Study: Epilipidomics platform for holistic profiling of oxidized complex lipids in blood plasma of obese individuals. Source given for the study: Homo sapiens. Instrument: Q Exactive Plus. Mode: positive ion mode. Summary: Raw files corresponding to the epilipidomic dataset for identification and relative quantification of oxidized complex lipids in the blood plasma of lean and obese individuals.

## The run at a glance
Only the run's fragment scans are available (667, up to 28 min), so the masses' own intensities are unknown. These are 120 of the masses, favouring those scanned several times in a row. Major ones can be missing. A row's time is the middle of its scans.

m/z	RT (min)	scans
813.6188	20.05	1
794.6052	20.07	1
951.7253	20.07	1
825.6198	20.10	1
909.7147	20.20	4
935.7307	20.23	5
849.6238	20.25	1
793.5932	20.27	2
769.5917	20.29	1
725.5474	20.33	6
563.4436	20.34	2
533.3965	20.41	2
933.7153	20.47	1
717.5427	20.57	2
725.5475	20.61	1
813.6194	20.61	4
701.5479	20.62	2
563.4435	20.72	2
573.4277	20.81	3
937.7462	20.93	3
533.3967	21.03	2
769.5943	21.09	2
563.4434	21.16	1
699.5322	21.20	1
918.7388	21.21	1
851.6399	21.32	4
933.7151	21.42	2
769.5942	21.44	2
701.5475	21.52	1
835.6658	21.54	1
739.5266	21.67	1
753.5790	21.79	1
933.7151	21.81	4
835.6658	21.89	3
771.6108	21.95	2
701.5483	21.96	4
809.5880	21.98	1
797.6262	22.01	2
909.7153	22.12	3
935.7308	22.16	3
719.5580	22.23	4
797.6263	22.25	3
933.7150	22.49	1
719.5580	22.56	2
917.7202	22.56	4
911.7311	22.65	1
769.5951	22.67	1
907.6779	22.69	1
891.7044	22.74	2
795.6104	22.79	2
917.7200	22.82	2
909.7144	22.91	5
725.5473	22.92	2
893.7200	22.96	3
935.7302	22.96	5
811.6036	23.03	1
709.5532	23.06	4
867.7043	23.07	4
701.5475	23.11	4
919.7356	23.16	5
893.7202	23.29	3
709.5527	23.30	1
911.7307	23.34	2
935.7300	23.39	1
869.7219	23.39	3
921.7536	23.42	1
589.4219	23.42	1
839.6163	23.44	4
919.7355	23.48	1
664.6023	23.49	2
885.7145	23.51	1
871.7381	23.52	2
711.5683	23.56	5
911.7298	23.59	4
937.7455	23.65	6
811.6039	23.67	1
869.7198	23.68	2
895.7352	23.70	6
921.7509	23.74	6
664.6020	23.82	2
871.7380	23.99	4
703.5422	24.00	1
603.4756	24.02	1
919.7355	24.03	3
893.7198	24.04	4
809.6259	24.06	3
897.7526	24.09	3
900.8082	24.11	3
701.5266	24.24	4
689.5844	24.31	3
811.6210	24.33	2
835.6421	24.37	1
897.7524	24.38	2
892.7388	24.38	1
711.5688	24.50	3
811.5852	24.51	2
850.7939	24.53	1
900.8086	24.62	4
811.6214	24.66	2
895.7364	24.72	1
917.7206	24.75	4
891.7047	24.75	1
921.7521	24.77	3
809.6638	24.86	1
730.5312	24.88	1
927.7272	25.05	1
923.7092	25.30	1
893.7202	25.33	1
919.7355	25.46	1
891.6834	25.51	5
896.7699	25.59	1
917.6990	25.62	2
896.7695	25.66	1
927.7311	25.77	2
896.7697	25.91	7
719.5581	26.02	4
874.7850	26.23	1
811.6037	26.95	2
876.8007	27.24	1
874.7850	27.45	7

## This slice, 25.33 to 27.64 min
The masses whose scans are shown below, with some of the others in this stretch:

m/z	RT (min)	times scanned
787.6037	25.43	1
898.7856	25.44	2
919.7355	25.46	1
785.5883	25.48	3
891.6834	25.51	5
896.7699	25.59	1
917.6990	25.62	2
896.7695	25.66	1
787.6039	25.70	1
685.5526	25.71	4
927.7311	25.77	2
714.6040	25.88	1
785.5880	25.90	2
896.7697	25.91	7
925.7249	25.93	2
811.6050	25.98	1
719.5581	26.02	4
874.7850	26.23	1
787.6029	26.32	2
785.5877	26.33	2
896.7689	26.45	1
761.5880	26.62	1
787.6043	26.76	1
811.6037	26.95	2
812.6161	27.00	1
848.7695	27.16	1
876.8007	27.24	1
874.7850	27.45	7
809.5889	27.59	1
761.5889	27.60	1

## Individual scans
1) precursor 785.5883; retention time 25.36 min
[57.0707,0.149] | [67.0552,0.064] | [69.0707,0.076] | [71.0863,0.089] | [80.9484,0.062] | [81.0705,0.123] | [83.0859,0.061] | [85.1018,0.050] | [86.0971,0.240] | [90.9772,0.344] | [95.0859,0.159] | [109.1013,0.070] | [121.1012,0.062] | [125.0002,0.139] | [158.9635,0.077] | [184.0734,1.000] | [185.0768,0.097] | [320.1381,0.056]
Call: Small ions: 109.1013 C8H13+, 95.0859 C7H11+, 86.0971 C5H12N+, 85.1018 C6H13+, 83.0859 C6H11+, 81.0705 C6H9+, 71.0863 C5H11+, 69.0707 C5H9+, 57.0707 C4H9+.

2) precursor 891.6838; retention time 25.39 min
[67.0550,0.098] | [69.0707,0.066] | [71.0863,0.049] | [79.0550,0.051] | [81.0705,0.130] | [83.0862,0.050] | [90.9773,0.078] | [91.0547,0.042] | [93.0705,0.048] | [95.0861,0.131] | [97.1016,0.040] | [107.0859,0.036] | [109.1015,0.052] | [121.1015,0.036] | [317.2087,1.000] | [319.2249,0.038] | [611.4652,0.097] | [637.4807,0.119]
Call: Small ions: 109.1015 C8H13+, 95.0861 C7H11+, 81.0705 C6H9+, 79.0550 C6H7+, 69.0707 C5H9+, 67.0550 C5H7+.

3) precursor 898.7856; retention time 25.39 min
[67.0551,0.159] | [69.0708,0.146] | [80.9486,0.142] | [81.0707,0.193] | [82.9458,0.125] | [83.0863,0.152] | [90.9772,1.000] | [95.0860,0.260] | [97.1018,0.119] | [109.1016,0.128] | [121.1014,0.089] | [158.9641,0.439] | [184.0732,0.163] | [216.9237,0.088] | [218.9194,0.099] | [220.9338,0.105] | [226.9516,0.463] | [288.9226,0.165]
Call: Tentative composition C57H104NO6+. Much of the strong signal is not assigned to this ion.

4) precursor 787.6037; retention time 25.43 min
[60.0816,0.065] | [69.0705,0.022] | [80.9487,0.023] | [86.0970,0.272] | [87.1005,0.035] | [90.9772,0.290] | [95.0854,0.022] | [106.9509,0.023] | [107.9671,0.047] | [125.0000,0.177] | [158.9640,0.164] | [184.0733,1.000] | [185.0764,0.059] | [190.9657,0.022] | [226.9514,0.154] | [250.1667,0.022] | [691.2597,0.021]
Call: Ion formula C44H85NO8P+; adduct and structure open. Confidence 0.96. Likely class: Glycerophospholipids. The selected precursor is its M+1 isotope peak.

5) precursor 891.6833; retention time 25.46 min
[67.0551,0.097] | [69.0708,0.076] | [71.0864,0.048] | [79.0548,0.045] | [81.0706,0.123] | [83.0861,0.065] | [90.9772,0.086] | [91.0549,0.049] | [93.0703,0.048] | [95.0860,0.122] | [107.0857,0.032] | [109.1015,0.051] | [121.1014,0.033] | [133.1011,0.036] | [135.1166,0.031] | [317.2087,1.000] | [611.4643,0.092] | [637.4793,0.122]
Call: Small ions: 109.1015 C8H13+, 95.0860 C7H11+, 83.0861 C6H11+, 81.0706 C6H9+, 69.0708 C5H9+, 67.0551 C5H7+.

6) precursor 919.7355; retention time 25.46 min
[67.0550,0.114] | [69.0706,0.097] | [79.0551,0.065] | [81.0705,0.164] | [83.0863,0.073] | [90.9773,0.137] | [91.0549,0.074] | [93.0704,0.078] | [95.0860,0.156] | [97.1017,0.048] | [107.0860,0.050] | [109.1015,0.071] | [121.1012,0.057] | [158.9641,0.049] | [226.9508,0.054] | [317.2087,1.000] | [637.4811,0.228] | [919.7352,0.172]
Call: Ion formula C57H100NaO7+; adduct and structure open.

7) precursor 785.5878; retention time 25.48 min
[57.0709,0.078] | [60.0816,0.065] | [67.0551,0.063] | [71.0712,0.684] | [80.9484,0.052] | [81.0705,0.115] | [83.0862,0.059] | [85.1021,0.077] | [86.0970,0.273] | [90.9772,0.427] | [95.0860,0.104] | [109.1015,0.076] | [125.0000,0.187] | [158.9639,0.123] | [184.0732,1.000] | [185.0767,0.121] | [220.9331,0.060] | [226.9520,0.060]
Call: Small ions: 109.1015 C8H13+, 95.0860 C7H11+, 86.0970 C5H12N+, 85.1021 C6H13+, 83.0862 C6H11+, 81.0705 C6H9+, 67.0551 C5H7+, 60.0816 C3H10N+.

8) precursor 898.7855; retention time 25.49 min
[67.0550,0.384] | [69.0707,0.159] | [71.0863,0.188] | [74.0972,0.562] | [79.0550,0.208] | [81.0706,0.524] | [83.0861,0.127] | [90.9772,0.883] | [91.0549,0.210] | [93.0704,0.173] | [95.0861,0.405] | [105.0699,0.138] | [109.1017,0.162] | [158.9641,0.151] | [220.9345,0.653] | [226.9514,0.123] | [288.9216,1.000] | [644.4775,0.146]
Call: Tentative composition C57H104NO6+. Confidence 0.86.
Assigned peaks: 109.1017 C8H13+; 105.0699 C8H9+; 95.0861 C7H11+; 93.0704 C7H9+; 91.0549 C7H7+; 83.0861 C6H11+; 81.0706 C6H9+; 79.0550 C6H7+; 71.0863 C5H11+; 69.0707 C5H9+; 67.0550 C5H7+

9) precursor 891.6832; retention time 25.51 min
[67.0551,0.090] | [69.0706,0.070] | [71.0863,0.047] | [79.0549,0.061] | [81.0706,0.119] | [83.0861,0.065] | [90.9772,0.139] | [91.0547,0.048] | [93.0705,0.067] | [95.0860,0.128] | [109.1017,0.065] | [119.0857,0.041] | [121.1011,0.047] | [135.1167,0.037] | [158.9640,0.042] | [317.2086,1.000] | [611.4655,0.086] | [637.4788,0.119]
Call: Small ions: 109.1017 C8H13+, 95.0860 C7H11+, 93.0705 C7H9+, 83.0861 C6H11+, 81.0706 C6H9+, 79.0549 C6H7+, 69.0706 C5H9+, 67.0551 C5H7+.

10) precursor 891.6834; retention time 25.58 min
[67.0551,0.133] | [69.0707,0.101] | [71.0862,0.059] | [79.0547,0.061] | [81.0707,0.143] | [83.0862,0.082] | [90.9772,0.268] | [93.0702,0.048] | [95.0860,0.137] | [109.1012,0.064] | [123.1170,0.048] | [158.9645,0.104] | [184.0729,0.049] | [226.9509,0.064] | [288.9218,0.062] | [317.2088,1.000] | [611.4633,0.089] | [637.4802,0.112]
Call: Small ions: 109.1012 C8H13+, 95.0860 C7H11+, 83.0862 C6H11+, 81.0707 C6H9+, 79.0547 C6H7+, 71.0862 C5H11+, 69.0707 C5H9+, 67.0551 C5H7+.

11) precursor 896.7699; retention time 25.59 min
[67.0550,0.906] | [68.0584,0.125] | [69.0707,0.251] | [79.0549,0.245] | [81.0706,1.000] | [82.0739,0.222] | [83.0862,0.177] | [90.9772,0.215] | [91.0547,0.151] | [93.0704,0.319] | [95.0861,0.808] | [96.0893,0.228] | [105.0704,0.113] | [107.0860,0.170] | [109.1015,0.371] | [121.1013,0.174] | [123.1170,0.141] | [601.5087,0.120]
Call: Tentative composition C57H102NO6+.
Assigned peaks: 601.5087 C38H67NO4+•; 109.1015 C8H13+; 107.0860 C8H11+; 105.0704 C8H9+; 95.0861 C7H11+; 93.0704 C7H9+; 91.0547 C7H7+; 83.0862 C6H11+; 81.0706 C6H9+; 79.0549 C6H7+; 69.0707 C5H9+; 67.0550 C5H7+

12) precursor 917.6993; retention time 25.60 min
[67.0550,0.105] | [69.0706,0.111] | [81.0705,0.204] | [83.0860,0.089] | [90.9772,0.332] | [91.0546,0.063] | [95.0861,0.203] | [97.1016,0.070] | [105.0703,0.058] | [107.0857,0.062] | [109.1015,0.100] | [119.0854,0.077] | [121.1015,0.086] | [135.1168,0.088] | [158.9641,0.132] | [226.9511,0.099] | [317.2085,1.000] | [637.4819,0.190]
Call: Ion formula C57H98KO6+; adduct and structure open. This ion alone may not settle the call.

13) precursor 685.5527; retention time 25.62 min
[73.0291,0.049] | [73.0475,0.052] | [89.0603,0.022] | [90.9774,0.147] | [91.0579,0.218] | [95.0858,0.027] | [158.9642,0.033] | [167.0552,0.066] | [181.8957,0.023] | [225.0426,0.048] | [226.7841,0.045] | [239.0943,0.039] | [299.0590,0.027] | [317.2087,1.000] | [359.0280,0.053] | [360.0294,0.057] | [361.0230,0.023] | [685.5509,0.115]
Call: Likely formula C45H74O3 ([M+Na]+, ion C45H74NaO3+).

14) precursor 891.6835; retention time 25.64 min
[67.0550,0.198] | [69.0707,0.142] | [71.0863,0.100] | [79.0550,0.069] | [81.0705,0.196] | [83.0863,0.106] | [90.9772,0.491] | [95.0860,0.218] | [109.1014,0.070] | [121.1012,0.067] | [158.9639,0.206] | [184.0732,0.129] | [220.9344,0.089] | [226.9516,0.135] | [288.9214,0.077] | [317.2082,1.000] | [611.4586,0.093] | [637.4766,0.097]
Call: Small ions: 109.1014 C8H13+, 95.0860 C7H11+, 83.0863 C6H11+, 81.0705 C6H9+, 79.0550 C6H7+, 71.0863 C5H11+, 69.0707 C5H9+, 67.0550 C5H7+.

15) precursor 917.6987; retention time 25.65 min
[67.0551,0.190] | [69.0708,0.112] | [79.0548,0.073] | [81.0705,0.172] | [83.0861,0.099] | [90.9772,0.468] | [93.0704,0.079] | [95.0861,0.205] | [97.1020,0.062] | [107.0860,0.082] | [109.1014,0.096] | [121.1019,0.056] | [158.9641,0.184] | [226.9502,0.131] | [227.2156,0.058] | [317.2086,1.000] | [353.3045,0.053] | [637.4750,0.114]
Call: Ion formula C57H98KO6+; adduct and structure open. This ion alone may not settle the call.

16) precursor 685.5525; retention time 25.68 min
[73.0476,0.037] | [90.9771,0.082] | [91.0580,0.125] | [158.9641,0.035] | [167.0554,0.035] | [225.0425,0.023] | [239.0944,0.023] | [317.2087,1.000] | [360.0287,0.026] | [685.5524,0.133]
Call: Tentative composition C45H74NaO3+. A better scan would help confirm this.

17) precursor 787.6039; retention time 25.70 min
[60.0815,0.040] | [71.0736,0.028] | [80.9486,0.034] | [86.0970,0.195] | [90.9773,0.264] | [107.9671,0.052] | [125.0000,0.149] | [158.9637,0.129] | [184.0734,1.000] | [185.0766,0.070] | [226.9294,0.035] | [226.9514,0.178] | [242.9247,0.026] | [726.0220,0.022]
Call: Ion formula C44H85NO8P+; adduct and structure open. Confidence 0.98. Likely class: Glycerophospholipids. The selected precursor is its M+1 isotope peak.

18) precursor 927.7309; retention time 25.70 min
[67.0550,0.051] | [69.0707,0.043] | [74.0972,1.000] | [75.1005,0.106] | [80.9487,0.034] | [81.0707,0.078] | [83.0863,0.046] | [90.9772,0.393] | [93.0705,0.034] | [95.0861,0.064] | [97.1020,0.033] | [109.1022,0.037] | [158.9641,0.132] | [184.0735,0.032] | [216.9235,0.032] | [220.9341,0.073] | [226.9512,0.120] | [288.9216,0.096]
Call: Small ions: 95.0861 C7H11+, 81.0707 C6H9+, 74.0972 C4H12N+, 67.0550 C5H7+.

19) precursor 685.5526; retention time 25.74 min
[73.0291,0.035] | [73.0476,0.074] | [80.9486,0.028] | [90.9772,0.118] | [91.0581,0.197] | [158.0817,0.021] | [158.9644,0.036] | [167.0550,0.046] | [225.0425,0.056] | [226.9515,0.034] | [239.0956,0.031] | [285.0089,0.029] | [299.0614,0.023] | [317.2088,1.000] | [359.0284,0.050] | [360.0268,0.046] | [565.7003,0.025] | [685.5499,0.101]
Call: Likely formula C45H74O3 ([M+Na]+, ion C45H74NaO3+).

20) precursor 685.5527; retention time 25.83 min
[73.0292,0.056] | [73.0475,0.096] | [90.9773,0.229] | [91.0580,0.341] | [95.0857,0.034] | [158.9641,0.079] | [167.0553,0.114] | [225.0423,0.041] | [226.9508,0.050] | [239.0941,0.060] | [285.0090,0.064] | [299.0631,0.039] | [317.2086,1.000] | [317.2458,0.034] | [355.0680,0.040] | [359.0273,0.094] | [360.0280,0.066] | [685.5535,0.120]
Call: Likely formula C45H74O3 ([M+Na]+, ion C45H74NaO3+).

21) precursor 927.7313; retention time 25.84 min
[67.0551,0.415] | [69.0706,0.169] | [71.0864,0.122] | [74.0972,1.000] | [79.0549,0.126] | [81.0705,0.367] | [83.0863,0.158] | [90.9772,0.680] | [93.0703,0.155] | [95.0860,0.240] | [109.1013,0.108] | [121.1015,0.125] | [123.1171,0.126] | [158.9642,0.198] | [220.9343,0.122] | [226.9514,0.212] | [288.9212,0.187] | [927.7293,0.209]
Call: Small ions: 109.1013 C8H13+, 95.0860 C7H11+, 93.0703 C7H9+, 83.0863 C6H11+, 81.0705 C6H9+, 79.0549 C6H7+, 74.0972 C4H12N+, 71.0864 C5H11+, 69.0706 C5H9+, 67.0551 C5H7+.

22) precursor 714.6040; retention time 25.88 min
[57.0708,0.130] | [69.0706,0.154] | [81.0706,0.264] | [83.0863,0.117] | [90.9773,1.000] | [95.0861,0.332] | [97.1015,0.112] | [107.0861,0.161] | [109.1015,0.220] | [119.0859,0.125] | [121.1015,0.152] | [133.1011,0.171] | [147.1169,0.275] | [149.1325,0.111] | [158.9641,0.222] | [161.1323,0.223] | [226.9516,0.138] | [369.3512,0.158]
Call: Small ions: 119.0859 C9H11+, 109.1015 C8H13+, 107.0861 C8H11+, 97.1015 C7H13+, 95.0861 C7H11+, 83.0863 C6H11+, 81.0706 C6H9+, 69.0706 C5H9+.

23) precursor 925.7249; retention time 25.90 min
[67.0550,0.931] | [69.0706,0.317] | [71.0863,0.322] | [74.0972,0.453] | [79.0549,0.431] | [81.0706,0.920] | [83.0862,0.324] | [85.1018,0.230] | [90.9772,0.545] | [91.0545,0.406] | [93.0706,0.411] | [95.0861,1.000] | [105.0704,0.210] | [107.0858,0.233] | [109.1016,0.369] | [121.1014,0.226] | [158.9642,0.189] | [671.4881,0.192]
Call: Small ions: 109.1016 C8H13+, 107.0858 C8H11+, 105.0704 C8H9+, 95.0861 C7H11+, 93.0706 C7H9+, 91.0545 C7H7+, 85.1018 C6H13+, 83.0862 C6H11+, 81.0706 C6H9+, 79.0549 C6H7+, 74.0972 C4H12N+, 71.0863 C5H11+, 69.0706 C5H9+, 67.0550 C5H7+.

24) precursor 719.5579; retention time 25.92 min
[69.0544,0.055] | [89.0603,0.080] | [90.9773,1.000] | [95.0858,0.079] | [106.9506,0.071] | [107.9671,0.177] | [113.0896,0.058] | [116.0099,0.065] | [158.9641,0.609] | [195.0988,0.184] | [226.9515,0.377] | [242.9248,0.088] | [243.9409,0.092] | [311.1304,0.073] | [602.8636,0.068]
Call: Small ions: 95.0858 C7H11+, 89.0603 C4H9O2+.

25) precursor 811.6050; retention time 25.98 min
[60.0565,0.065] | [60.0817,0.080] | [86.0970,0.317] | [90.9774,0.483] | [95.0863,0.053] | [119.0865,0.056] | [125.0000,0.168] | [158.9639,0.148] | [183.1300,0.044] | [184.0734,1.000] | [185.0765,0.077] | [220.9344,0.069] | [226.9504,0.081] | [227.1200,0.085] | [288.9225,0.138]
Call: A weak lead: PC 38:4, C46H84NO8P, [M+H]+. The selected precursor is its M+1 isotope peak. Confidence 0.61.

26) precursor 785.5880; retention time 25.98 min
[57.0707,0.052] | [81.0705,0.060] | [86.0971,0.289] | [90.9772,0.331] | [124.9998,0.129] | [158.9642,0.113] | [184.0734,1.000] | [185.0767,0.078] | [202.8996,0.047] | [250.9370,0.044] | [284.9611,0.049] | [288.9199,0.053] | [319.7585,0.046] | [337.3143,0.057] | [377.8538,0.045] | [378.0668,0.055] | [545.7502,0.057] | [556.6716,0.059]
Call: Small ions: 86.0971 C5H12N+, 81.0705 C6H9+, 57.0707 C4H9+.

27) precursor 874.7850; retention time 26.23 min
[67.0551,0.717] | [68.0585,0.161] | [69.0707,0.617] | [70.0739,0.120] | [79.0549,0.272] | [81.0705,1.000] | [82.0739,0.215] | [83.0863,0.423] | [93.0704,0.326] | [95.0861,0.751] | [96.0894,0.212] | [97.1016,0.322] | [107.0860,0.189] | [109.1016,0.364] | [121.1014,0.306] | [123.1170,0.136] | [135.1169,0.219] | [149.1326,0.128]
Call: Tentative composition C55H104NO6+.
Assigned peaks: 149.1326 C11H17+; 109.1016 C8H13+; 107.0860 C8H11+; 97.1016 C7H13+; 95.0861 C7H11+; 93.0704 C7H9+; 83.0863 C6H11+; 81.0705 C6H9+; 79.0549 C6H7+; 69.0707 C5H9+; 67.0551 C5H7+

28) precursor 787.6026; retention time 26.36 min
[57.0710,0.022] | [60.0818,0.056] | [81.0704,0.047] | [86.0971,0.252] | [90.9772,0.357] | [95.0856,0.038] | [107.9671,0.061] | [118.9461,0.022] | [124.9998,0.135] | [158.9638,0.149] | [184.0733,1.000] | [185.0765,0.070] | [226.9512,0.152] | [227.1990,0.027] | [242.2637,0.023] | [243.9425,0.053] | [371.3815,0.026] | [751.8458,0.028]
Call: Ion formula C44H85NO8P+; adduct and structure open. Confidence 0.98. Likely class: Glycerophospholipids. The selected precursor is its M+1 isotope peak.

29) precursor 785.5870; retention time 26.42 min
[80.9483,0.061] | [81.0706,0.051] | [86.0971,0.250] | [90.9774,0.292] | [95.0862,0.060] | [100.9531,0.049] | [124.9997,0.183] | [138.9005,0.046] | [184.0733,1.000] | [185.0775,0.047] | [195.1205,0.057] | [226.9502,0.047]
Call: Small ions: 95.0862 C7H11+, 86.0971 C5H12N+, 81.0706 C6H9+.

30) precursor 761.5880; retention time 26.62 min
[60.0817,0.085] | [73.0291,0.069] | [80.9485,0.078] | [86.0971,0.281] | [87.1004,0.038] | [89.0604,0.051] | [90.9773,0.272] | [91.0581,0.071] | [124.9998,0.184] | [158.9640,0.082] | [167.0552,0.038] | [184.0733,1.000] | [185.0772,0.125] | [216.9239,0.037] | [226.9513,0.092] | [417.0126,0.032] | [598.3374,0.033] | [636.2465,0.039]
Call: Small ions: 89.0604 C4H9O2+, 86.0971 C5H12N+, 73.0291 C3H5O2+.

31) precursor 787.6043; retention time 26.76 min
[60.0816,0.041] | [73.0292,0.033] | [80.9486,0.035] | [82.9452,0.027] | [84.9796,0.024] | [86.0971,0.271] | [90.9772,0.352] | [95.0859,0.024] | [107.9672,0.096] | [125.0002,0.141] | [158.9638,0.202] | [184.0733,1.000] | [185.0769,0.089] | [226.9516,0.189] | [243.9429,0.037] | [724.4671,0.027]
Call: Ion formula C44H85NO8P+; adduct and structure open. Confidence 0.98. Likely class: Glycerophospholipids. The selected precursor is its M+1 isotope peak.

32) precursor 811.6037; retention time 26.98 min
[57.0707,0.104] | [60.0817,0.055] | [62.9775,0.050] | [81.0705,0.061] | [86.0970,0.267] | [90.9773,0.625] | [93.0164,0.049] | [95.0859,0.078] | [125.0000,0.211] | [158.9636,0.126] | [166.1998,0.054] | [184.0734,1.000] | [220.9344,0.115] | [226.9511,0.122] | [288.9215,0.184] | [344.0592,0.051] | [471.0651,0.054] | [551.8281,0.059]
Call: Small ions: 95.0859 C7H11+, 86.0970 C5H12N+, 81.0705 C6H9+, 57.0707 C4H9+.

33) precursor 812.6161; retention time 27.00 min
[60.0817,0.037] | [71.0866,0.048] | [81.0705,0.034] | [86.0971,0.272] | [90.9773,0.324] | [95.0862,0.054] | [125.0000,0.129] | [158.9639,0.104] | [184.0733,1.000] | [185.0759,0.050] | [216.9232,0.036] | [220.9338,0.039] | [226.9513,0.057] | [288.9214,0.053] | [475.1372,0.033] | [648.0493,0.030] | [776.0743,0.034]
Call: phosphatidylcholine; PC 38:3; C46H86NO8P; [M+H]+.
Assigned peaks: 95.0862 C7H11+; 86.0971 C5H12N+; 71.0866 C5H11+

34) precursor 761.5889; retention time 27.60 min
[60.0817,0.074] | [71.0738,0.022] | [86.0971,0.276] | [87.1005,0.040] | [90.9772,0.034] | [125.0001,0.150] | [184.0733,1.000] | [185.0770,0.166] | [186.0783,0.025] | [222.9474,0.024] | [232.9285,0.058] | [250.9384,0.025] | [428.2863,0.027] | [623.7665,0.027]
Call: Likely the lipid PC 34:1 (C42H82NO8P, [M+H]+). The selected precursor is its M+1 isotope peak. Confidence 0.87.

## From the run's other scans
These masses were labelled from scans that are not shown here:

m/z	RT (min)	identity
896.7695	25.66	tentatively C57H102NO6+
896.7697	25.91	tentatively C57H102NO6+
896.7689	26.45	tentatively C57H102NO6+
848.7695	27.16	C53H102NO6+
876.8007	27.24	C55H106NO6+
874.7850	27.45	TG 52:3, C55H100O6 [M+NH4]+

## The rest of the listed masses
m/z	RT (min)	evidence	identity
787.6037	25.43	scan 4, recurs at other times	perhaps an isotope peak of C44H85NO8P+ (perhaps background, or a peak's tail)
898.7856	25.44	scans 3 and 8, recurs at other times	tentatively C57H104NO6+ (the spectrum may be mixed) (perhaps background, or a peak's tail)
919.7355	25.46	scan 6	probably C57H100NaO7+
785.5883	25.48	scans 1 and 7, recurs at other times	unassigned (perhaps background, or a peak's tail)
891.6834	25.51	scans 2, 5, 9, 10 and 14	unassigned
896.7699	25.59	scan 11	tentatively C57H102NO6+
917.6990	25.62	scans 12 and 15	probably C57H98KO6+
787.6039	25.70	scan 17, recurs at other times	perhaps an isotope peak of C44H85NO8P+ (perhaps background, or a peak's tail)
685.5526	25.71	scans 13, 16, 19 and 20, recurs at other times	probably C45H74O3 [M+Na]+ (perhaps background, or a peak's tail)
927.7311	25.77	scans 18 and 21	unassigned
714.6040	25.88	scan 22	unassigned
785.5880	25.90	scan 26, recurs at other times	unassigned (perhaps background, or a peak's tail)
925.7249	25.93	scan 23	unassigned
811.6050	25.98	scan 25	perhaps an isotope peak of C46H85NO8P+
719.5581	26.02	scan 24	unassigned
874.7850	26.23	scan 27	tentatively C55H104NO6+
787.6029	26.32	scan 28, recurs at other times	perhaps an isotope peak of C44H85NO8P+ (perhaps background, or a peak's tail)
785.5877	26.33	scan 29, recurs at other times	unassigned (perhaps background, or a peak's tail)
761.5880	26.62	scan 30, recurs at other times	unassigned (perhaps background, or a peak's tail)
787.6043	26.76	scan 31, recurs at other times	perhaps an isotope peak of C44H85NO8P+ (perhaps background, or a peak's tail)
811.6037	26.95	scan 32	unassigned
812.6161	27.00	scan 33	PC 38:3, C46H86NO8P [M+H]+
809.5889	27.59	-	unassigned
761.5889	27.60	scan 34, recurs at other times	perhaps an isotope peak of C42H83NO8P+ (perhaps background, or a peak's tail)